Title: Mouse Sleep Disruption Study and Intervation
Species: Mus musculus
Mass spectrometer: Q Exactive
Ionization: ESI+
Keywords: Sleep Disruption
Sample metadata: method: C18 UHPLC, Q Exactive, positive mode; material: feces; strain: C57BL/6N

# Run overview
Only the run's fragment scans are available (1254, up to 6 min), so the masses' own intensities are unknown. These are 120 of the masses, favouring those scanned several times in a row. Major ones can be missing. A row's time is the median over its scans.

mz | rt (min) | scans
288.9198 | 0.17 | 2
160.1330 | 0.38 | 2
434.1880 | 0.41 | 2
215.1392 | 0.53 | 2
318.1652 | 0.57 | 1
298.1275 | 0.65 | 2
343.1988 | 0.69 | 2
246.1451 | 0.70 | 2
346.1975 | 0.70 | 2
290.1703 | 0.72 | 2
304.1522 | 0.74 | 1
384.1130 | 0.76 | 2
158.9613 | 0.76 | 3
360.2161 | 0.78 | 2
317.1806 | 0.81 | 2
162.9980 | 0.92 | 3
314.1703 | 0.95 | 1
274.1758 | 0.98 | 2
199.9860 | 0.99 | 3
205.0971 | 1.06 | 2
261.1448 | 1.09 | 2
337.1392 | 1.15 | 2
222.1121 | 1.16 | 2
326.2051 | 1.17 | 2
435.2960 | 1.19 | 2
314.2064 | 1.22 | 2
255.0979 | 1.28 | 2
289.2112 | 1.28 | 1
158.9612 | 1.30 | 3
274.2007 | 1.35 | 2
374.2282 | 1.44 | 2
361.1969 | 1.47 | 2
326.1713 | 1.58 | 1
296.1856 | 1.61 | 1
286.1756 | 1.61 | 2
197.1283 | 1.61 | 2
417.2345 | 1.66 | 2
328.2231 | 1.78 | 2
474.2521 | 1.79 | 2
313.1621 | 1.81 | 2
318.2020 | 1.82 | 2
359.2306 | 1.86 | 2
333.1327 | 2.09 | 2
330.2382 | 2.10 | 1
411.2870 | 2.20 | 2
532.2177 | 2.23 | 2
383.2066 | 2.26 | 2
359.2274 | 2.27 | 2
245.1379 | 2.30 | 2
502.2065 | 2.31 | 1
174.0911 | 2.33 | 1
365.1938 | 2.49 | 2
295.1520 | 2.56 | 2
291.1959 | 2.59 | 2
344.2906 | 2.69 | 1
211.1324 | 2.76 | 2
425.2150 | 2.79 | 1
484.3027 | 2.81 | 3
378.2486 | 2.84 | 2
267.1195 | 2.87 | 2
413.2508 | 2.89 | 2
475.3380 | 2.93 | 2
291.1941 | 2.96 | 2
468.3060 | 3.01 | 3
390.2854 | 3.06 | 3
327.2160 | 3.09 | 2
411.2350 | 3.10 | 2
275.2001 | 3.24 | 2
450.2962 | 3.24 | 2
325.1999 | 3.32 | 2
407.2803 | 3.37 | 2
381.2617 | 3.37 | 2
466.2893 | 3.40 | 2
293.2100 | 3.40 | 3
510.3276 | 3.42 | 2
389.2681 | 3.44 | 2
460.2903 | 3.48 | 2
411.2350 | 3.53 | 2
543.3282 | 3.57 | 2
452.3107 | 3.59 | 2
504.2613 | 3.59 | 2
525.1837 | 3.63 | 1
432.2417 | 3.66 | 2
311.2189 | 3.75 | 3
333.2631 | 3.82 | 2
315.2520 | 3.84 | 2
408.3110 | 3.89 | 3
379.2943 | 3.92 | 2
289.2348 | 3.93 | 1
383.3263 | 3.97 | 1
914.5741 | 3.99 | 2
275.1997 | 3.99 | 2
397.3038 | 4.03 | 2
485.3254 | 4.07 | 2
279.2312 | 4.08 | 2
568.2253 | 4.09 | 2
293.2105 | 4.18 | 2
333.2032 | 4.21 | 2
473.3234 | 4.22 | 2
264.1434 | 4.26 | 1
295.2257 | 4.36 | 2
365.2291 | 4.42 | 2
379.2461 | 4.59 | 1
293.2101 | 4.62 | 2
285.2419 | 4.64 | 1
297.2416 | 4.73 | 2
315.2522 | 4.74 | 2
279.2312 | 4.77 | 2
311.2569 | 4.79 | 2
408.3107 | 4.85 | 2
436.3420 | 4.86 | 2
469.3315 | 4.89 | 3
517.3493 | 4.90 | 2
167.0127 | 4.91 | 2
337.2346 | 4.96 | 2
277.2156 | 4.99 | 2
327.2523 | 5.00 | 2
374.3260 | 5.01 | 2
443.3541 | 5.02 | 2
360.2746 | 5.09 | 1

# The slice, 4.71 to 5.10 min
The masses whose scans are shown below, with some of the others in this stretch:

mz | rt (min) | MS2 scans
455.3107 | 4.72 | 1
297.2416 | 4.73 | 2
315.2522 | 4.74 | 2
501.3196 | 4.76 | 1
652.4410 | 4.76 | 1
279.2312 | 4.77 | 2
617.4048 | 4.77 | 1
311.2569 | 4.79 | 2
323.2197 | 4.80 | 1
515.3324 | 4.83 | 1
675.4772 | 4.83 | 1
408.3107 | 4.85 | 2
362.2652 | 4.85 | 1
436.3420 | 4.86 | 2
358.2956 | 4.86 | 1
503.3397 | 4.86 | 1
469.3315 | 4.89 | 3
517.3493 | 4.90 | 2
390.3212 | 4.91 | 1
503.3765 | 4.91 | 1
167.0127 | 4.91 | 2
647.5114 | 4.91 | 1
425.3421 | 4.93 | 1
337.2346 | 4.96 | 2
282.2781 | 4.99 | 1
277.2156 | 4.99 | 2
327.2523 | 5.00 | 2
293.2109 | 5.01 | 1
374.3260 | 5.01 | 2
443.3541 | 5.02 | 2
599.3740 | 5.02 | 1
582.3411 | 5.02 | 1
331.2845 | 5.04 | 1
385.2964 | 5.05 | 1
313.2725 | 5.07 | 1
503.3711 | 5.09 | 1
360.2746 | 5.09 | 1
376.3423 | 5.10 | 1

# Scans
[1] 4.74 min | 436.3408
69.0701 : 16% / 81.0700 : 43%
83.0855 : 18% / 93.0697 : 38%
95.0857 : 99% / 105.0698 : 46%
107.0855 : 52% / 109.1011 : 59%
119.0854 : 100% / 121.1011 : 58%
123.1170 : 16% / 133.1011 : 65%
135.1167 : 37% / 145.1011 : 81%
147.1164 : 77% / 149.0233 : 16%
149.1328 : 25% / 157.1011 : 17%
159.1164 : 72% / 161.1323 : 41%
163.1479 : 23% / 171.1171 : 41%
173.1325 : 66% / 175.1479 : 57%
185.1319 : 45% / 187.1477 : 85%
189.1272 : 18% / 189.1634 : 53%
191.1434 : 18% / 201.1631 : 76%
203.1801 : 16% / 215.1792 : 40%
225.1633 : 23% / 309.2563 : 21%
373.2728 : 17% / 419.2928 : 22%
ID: Likely formula C26H42O4 ([M+NH4]+, ion C26H46NO4+). A better scan would help confirm this. Confidence 0.85.
Annotated peaks: 69.0701 C5H9+ | 81.0700 C6H9+ | 83.0855 C6H11+ | 93.0697 C7H9+ | 95.0857 C7H11+ | 105.0698 C8H9+ | 107.0855 C8H11+ | 109.1011 C8H13+ | 119.0854 C9H11+ | 123.1170 C9H15+ | 133.1011 C10H13+ | 135.1167 C10H15+ | 145.1011 C11H13+ | 147.1164 C11H15+ | 149.0233 C8H5O3+ | 149.1328 C11H17+ | 157.1011 C12H13+ | 159.1164 C12H15+ | 161.1323 C12H17+ | 163.1479 C12H19+ | 171.1171 C13H15+ | 173.1325 C13H17+ | 175.1479 C13H19+ | 185.1319 C14H17+ | 187.1477 C14H19+ | 189.1272 C13H17O+ | 189.1634 C14H21+ | 191.1434 C13H19O+ | 201.1631 C15H21+ | 203.1801 C15H23+ | 215.1792 C16H23+ | 225.1633 C17H21+ | 309.2563 C23H33+ | 373.2728 C24H37O3+
Possible structures for C26H42O4 [M+NH4]+ (probability): CCC1C(=O)C2C3CCC(C(C)CCC(=O)O)C3(C)CCC2C2(C)CCC(O)CC12, p=0.11 | COC(=O)CCC(C)C1CCC2C3CCC4CC(OC)CCC4(C)C3CC(=O)C12C, p=0.05 | CCOC(=O)CCC(C)C1CCC2C3CCC4CC(O)CCC4(C)C3CC(=O)C12C (in silico), p=0.05 | CC(=O)OC1CCC2(C)C(CCC3C2CCC2(C)C(C(C)CCC(=O)O)CCC32)C1, p=0.03 | none of these, p=0.76

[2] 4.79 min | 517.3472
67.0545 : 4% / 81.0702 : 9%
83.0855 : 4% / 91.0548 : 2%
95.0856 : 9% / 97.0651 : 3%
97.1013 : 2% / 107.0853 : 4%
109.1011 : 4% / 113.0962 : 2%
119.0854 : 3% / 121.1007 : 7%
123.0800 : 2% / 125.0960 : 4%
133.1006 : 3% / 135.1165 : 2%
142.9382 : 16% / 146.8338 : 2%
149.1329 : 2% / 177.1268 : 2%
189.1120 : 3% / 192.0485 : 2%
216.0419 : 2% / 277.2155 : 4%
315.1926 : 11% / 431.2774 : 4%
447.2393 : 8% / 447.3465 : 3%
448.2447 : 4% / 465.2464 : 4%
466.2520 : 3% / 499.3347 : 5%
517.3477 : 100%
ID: Tentative composition C29H50NaO6+. A better scan would help confirm this. Confidence 0.69.
Annotated peaks: 67.0545 C5H7+ | 81.0702 C6H9+ | 83.0855 C6H11+ | 91.0548 C7H7+ | 95.0856 C7H11+ | 97.0651 C6H9O+ | 97.1013 C7H13+ | 107.0853 C8H11+ | 109.1011 C8H13+ | 113.0962 C7H13O+ | 119.0854 C9H11+ | 123.0800 C8H11O+ | 125.0960 C8H13O+ | 133.1006 C10H13+ | 135.1165 C10H15+ | 149.1329 C11H17+ | 177.1268 C12H17O+ | 189.1120 C9H17O4+ | 315.1926 C18H28NaO3+ | 517.3477 precursor

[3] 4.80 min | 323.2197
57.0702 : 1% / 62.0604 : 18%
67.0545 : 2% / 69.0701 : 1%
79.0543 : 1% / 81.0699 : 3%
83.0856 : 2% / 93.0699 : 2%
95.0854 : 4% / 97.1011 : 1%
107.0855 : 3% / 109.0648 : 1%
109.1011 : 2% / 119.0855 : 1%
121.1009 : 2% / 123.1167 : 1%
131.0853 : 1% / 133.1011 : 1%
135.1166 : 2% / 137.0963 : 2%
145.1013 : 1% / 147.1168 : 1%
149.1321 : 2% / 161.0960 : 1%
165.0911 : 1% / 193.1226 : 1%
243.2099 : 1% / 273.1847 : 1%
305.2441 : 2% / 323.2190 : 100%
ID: Tentative composition C19H31O4+. A better scan would help confirm this.

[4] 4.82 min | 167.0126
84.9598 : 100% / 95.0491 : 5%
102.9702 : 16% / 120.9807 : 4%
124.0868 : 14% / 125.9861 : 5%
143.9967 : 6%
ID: Probably not a sample metabolite as such: calcium adduct ion, CaC5H7N2O2+. Confidence 0.89.

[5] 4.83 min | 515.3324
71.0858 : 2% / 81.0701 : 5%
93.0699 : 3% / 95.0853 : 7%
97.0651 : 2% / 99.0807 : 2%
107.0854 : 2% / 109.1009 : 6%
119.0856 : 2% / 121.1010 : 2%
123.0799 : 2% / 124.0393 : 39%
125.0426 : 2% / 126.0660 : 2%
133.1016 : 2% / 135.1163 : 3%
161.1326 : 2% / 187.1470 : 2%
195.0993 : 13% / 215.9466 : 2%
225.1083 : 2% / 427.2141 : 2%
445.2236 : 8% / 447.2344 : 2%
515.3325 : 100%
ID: Tentative composition C31H47O6+. A better scan would help confirm this.

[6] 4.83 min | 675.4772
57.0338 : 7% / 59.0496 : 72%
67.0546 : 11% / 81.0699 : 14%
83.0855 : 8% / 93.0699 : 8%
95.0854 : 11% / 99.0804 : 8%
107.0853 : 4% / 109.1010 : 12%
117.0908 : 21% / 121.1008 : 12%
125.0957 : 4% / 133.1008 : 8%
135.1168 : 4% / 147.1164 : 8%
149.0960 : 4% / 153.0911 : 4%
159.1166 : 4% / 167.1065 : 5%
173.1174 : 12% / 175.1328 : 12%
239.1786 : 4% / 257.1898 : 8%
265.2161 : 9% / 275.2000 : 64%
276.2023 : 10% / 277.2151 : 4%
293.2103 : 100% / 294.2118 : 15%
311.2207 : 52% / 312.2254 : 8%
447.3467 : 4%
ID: Low-mass fragments fit 147.1164 C11H15+, 133.1008 C10H13+, 109.1010 C8H13+, 95.0854 C7H11+, 93.0699 C7H9+, 83.0855 C6H11+, 81.0699 C6H9+, 67.0546 C5H7+, 59.0496 C3H7O+, 57.0338 C3H5O+. No formula scored well. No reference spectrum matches.

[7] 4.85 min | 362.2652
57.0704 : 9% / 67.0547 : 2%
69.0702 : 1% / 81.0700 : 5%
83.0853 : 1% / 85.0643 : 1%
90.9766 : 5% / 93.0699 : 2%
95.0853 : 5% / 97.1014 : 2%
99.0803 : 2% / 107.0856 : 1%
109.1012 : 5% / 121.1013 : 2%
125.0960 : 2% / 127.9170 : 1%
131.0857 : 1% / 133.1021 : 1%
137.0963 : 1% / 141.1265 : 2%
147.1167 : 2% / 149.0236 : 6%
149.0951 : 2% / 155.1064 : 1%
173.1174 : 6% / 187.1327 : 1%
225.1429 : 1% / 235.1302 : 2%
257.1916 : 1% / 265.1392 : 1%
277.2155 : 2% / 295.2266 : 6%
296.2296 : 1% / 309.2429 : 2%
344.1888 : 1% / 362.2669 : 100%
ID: Likely formula C20H37NO3 ([M+Na]+, ion C20H37NNaO3+). Confidence 0.71.
Annotated peaks: 57.0704 C4H9+ | 67.0547 C5H7+ | 69.0702 C5H9+ | 81.0700 C6H9+ | 83.0853 C6H11+ | 85.0643 C5H9O+ | 93.0699 C7H9+ | 95.0853 C7H11+ | 97.1014 C7H13+ | 99.0803 C6H11O+ | 107.0856 C8H11+ | 109.1012 C8H13+ | 125.0960 C8H13O+ | 131.0857 C10H11+ | 133.1021 C10H13+ | 137.0963 C9H13O+ | 141.1265 C9H17O+ | 147.1167 C11H15+ | 149.0951 C10H13O+ | 155.1064 C9H15O2+ | 173.1174 C9H17O3+ (C11H20NNa lost) | 187.1327 C10H19O3+ (C10H18NNa lost) | 235.1302 C12H20NaO3+ (C8H17N lost) | 257.1916 C18H25O+ | 295.2266 C18H31O3+ (C2H6NNa lost) | 309.2429 C19H33O3+ (CH4NNa lost) | 362.2669 precursor

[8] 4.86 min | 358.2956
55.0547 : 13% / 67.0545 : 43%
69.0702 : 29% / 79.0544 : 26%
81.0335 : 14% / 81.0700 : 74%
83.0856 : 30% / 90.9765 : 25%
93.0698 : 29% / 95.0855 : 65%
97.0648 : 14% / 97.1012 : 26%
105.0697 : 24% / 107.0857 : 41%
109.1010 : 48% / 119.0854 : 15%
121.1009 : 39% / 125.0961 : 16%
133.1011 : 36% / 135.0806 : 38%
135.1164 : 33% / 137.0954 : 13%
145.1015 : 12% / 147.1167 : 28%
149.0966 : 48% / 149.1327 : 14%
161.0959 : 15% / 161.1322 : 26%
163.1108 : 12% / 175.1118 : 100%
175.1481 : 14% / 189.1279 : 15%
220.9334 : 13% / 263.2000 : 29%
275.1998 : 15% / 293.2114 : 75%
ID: Likely formula C20H36O4 ([M+NH4]+, ion C20H40NO4+). A better scan would help confirm this. Confidence 0.78.
Annotated peaks: 55.0547 C4H7+ | 67.0545 C5H7+ | 69.0702 C5H9+ | 79.0544 C6H7+ | 81.0335 C5H5O+ | 81.0700 C6H9+ | 83.0856 C6H11+ | 93.0698 C7H9+ | 95.0855 C7H11+ | 97.0648 C6H9O+ | 97.1012 C7H13+ | 105.0697 C8H9+ | 107.0857 C8H11+ | 109.1010 C8H13+ | 119.0854 C9H11+ | 125.0961 C8H13O+ | 133.1011 C10H13+ | 135.0806 C9H11O+ | 135.1164 C10H15+ | 137.0954 C9H13O+ | 145.1015 C11H13+ | 147.1167 C11H15+ | 149.0966 C10H13O+ | 149.1327 C11H17+ | 161.0959 C11H13O+ | 161.1322 C12H17+ | 163.1108 C11H15O+ | 175.1118 C12H15O+ | 175.1481 C13H19+ | 189.1279 C13H17O+ | 263.2000 C17H27O2+

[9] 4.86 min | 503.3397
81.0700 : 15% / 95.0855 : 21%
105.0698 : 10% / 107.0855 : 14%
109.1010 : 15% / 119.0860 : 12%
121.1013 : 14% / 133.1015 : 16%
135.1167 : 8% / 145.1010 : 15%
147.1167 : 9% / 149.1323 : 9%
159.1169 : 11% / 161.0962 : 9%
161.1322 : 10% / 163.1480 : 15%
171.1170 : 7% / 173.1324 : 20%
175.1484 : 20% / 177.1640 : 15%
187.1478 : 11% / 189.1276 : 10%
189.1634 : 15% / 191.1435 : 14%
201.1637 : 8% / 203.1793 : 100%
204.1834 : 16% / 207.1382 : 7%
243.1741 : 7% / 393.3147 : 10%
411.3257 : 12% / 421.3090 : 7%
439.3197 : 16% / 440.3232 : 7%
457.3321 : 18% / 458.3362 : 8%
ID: [M+H]+ of C30H46O6, probably Medicagenic acid, CC1(C)CCC2(C(=O)O)CCC3(C)C(=CCC4C5(C)CC(O)C(O)C(C)(C(=O)O)C5CCC43C)C2C1. Confidence 0.70.
Annotated peaks: 81.0700 C6H9+ | 95.0855 C7H11+ | 105.0698 C8H9+ | 107.0855 C8H11+ | 109.1010 C8H13+ | 119.0860 C9H11+ | 133.1015 C10H13+ | 135.1167 C10H15+ | 145.1010 C11H13+ | 147.1167 C11H15+ | 149.1323 C11H17+ | 159.1169 C12H15+ | 161.0962 C11H13O+ | 161.1322 C12H17+ | 163.1480 C12H19+ | 171.1170 C13H15+ | 173.1324 C13H17+ | 175.1484 C13H19+ | 177.1640 C13H21+ | 187.1478 C14H19+ | 189.1276 C13H17O+ | 189.1634 C14H21+ | 191.1435 C13H19O+ | 201.1637 C15H21+ | 203.1793 C15H23+ | 207.1382 C13H19O2+ | 243.1741 C17H23O+ | 393.3147 C28H41O+ (C2H6O5 lost) | 411.3257 C28H43O2+ (C2H4O4 lost) | 421.3090 C29H41O2+ | 439.3197 C29H43O3+ (CH2O2 + H2O lost) | 457.3321 C29H45O4+ (CH2O2 lost)
Possible structures for C30H46O6 [M+H]+ (probability): Medicagenic acid, CC1(C)CCC2(C(=O)O)CCC3(C)C(=CCC4C5(C)CC(O)C(O)C(C)(C(=O)O)C5CCC43C)C2C1, p=0.70 | none of these, p=0.30

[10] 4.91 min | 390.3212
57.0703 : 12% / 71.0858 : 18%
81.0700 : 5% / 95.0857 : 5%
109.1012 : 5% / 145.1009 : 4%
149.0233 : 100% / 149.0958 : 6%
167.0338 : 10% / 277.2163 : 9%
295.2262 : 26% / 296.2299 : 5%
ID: Ion formula C21H44NO5+; adduct and structure open. A better scan would help confirm this.

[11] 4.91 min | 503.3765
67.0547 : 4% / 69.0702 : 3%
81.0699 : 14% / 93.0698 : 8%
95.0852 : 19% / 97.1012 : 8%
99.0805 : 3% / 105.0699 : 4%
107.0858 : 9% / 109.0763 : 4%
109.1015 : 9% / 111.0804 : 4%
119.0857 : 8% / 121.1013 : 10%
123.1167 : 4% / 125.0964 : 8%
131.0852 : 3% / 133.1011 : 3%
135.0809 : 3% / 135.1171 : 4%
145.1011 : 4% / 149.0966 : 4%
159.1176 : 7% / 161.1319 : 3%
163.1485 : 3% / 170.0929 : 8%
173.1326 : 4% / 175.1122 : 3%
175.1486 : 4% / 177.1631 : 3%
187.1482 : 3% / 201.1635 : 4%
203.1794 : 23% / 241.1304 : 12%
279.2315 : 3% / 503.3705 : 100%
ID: Ion formula C31H51O5+; adduct and structure open. Confidence 0.97.
Annotated peaks: 67.0547 C5H7+ | 69.0702 C5H9+ | 81.0699 C6H9+ | 93.0698 C7H9+ | 95.0852 C7H11+ | 97.1012 C7H13+ | 99.0805 C6H11O+ | 105.0699 C8H9+ | 107.0858 C8H11+ | 109.1015 C8H13+ | 111.0804 C7H11O+ | 119.0857 C9H11+ | 123.1167 C9H15+ | 125.0964 C8H13O+ | 131.0852 C10H11+ | 133.1011 C10H13+ | 135.0809 C9H11O+ | 135.1171 C10H15+ | 145.1011 C11H13+ | 149.0966 C10H13O+ | 159.1176 C12H15+ | 161.1319 C12H17+ | 163.1485 C12H19+ | 173.1326 C13H17+ | 175.1122 C12H15O+ | 175.1486 C13H19+ | 177.1631 C13H21+ | 187.1482 C14H19+ | 201.1635 C15H21+ | 203.1794 C15H23+ | 279.2315 C18H31O2+ | 503.3705 precursor

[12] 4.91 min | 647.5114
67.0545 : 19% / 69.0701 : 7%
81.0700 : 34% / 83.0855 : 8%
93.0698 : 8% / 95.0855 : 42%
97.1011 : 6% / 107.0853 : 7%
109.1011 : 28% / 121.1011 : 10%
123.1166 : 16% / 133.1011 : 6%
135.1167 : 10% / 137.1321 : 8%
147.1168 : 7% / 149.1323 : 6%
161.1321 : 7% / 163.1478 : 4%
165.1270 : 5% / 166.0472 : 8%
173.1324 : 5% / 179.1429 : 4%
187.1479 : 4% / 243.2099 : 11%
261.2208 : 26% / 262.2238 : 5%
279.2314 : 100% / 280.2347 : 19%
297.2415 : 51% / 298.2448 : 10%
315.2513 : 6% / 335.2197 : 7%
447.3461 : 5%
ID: Low-mass fragments fit 161.1321 C12H17+, 149.1323 C11H17+, 147.1168 C11H15+, 137.1321 C10H17+, 135.1167 C10H15+, 133.1011 C10H13+, 123.1166 C9H15+, 109.1011 C8H13+, 107.0853 C8H11+, 97.1011 C7H13+, 95.0855 C7H11+, 93.0698 C7H9+, 83.0855 C6H11+, 81.0700 C6H9+, 69.0701 C5H9+, 67.0545 C5H7+. Ranked ion formulas (unconfirmed): C36H71O9+ 0.19. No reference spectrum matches.

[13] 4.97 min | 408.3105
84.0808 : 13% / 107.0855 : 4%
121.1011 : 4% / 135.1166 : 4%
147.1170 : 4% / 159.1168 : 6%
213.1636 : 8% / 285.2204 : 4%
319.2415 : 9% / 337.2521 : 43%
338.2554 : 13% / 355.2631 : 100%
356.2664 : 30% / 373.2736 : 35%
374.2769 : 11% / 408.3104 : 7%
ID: [M+NH4]+ of C24H38O4; a weak lead is 7alpha-hydroxy-3-oxo-5beta-cholan-24-oate, CC(CCC(=O)O)C1CCC2C3C(O)CC4CC(=O)CCC4(C)C3CCC12C or something close to it. Confidence 0.68.
Annotated peaks: 107.0855 C8H11+ | 135.1166 C10H15+ | 147.1170 C11H15+ | 159.1168 C12H15+ | 213.1636 C16H21+ | 319.2415 C24H31+ | 337.2521 C24H33O+ | 355.2631 C24H35O2+ (2 H2O + NH3 lost) | 373.2736 C24H37O3+ (H2O + NH3 lost) | 408.3104 precursor
Possible structures for C24H38O4 [M+NH4]+ (probability): 7alpha-hydroxy-3-oxo-5beta-cholan-24-oate, CC(CCC(=O)O)C1CCC2C3C(O)CC4CC(=O)CCC4(C)C3CCC12C, p=0.41 | 12alpha-hydroxy-3-oxo-5beta-cholan-24-oate, CC(CCC(=O)O)C1CCC2C3CCC4CC(=O)CCC4(C)C3CC(O)C12C, p=0.24 | 3beta-Hydroxy-11-oxo-5beta-cholan-24-oic Acid, CC(CCC(=O)O)C1CCC2C3CCC4CC(O)CCC4(C)C3C(=O)CC12C, p=0.06 | CC(CCC(=O)O)C1CCC2C3CC(=O)C4CC(O)CCC4(C)C3CCC12C, p=0.05 | none of these, p=0.24

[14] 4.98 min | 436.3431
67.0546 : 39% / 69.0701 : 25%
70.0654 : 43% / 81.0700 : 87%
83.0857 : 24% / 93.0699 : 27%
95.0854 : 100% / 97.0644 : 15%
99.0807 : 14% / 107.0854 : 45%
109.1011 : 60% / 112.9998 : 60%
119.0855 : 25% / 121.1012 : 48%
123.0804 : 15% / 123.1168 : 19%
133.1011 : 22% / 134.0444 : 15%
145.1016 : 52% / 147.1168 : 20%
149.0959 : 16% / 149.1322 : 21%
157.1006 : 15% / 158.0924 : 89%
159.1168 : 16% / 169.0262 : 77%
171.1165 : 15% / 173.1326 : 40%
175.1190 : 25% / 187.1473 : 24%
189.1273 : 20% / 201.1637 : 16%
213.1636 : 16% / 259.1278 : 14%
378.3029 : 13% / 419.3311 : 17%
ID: Tentative composition C26H46NO4+. A better scan would help confirm this. Confidence 0.90.
Annotated peaks: 67.0546 C5H7+ | 69.0701 C5H9+ | 81.0700 C6H9+ | 83.0857 C6H11+ | 93.0699 C7H9+ | 95.0854 C7H11+ | 97.0644 C6H9O+ | 99.0807 C6H11O+ | 107.0854 C8H11+ | 109.1011 C8H13+ | 119.0855 C9H11+ | 123.0804 C8H11O+ | 123.1168 C9H15+ | 133.1011 C10H13+ | 145.1016 C11H13+ | 147.1168 C11H15+ | 149.0959 C10H13O+ | 149.1322 C11H17+ | 157.1006 C12H13+ | 159.1168 C12H15+ | 171.1165 C13H15+ | 173.1326 C13H17+ | 187.1473 C14H19+ | 189.1273 C13H17O+ | 201.1637 C15H21+ | 213.1636 C16H21+ | 378.3029 C23H40NO3+ (C3H6O lost)

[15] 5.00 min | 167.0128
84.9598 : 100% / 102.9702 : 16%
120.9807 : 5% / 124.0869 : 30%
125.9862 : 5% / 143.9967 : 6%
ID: Probably not a sample metabolite as such: calcium adduct ion, CaC5H7N2O2+. Confidence 0.89.

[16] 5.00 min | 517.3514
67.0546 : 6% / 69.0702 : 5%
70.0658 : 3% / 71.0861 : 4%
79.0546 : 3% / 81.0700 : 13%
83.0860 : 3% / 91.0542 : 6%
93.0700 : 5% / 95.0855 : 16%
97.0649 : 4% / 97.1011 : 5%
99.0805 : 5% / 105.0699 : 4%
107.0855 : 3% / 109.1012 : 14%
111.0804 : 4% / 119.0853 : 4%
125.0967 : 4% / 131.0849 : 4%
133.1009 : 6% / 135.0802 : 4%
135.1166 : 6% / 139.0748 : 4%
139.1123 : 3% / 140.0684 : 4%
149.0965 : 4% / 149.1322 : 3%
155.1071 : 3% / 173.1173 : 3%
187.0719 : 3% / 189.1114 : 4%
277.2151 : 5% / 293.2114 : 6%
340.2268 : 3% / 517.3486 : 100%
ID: Low-mass fragments fit 149.1322 C11H17+, 139.1123 C9H15O+, 135.1166 C10H15+, 133.1009 C10H13+, 125.0967 C8H13O+, 119.0853 C9H11+, 109.1012 C8H13+, 107.0855 C8H11+, 105.0699 C8H9+, 97.1011 C7H13+, 95.0855 C7H11+, 93.0700 C7H9+, 91.0542 C7H7+, 83.0860 C6H11+, 81.0700 C6H9+, 79.0546 C6H7+, 71.0861 C5H11+, 70.0658 C4H8N+, 69.0702 C5H9+, 67.0546 C5H7+. Commonly read as 91.0542 (benzyl or tropylium), 70.0658 (proline immonium), though other structures fit. No formula scored well. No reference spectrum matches.

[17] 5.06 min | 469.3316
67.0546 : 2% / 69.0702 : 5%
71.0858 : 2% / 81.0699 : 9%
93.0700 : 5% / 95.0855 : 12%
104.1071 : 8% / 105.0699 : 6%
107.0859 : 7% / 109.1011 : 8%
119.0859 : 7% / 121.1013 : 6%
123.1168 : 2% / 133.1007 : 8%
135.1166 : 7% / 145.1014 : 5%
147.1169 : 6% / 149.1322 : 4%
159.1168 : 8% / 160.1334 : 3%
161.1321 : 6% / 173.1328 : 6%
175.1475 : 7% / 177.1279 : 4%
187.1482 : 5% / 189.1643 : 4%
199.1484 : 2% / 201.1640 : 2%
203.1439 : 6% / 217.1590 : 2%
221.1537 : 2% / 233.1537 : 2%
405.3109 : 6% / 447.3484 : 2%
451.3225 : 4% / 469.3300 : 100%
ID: Likely formula C30H44O4 ([M+H]+, ion C30H45O4+). Confidence 0.78.
Annotated peaks: 67.0546 C5H7+ | 69.0702 C5H9+ | 71.0858 C5H11+ | 81.0699 C6H9+ | 93.0700 C7H9+ | 95.0855 C7H11+ | 105.0699 C8H9+ | 107.0859 C8H11+ | 109.1011 C8H13+ | 119.0859 C9H11+ | 123.1168 C9H15+ | 133.1007 C10H13+ | 135.1166 C10H15+ | 145.1014 C11H13+ | 147.1169 C11H15+ | 149.1322 C11H17+ | 159.1168 C12H15+ | 161.1321 C12H17+ | 173.1328 C13H17+ | 175.1475 C13H19+ | 177.1279 C12H17O+ | 187.1482 C14H19+ | 189.1643 C14H21+ | 199.1484 C15H19+ | 201.1640 C15H21+ | 203.1439 C14H19O+ | 217.1590 C15H21O+ | 221.1537 C14H21O2+ | 233.1537 C15H21O2+ | 451.3225 C30H43O3+ (H2O lost) | 469.3300 precursor

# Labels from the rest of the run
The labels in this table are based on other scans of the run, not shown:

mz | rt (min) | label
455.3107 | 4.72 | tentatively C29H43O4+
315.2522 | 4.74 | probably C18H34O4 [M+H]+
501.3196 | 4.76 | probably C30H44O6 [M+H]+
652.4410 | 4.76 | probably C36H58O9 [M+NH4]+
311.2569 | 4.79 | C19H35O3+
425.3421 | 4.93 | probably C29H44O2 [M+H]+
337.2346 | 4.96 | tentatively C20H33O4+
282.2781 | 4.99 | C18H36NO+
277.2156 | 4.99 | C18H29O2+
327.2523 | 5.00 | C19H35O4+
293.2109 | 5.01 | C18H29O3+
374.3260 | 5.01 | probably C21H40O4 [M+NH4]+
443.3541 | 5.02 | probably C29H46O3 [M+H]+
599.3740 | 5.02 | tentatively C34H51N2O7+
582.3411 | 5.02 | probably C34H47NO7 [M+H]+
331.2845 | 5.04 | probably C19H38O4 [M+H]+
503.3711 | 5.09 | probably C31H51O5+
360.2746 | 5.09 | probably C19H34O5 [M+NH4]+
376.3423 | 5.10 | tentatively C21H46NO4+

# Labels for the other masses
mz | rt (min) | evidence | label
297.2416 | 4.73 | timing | probably [M+H-H2O]+ of the molecule that gives 315.2522 (C18H34O4)
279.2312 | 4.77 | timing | probably [M+H-2H2O]+ of the molecule that gives 315.2522 (C18H34O4)
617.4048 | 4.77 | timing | probably [M+H-H2O]+ of the molecule that gives 652.4410 (C36H58O9)
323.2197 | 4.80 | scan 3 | tentatively C19H31O4+
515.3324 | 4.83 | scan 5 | tentatively C31H47O6+
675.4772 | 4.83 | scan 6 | unlabelled
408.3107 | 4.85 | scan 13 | tentatively 7alpha-hydroxy-3-oxo-5beta-cholan-24-oate or an isomer, C24H38O4 [M+NH4]+
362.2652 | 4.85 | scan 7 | probably C20H37NO3 [M+Na]+
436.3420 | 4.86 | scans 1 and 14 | probably C26H42O4 [M+NH4]+
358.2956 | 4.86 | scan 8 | probably C20H36O4 [M+NH4]+
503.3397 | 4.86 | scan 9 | likely Medicagenic acid, C30H46O6 [M+H]+
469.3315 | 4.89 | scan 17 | probably C30H44O4 [M+H]+
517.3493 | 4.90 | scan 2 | tentatively C29H50NaO6+
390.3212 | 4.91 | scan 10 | probably C21H44NO5+
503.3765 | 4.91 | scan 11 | C31H51O5+
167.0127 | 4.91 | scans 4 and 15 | probably a calcium adduct ion
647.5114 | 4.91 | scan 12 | unlabelled
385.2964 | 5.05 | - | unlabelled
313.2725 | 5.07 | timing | probably [M+H-H2O]+ of the molecule that gives 331.2845 (C19H38O4)

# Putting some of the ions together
- At 4.74 min, 3 masses probably come from one molecule, C18H34O4: 315.2522 [M+H]+, 297.2416 [M+H-H2O]+ and 279.2312 [M+H-2H2O]+.
- At 4.76 min, 2 masses probably come from one molecule, C36H58O9: 652.4410 [M+NH4]+ and 617.4048 [M+H-H2O]+.
- At 5.04 min, 2 masses probably come from one molecule, C19H38O4: 331.2845 [M+H]+ and 313.2725 [M+H-H2O]+.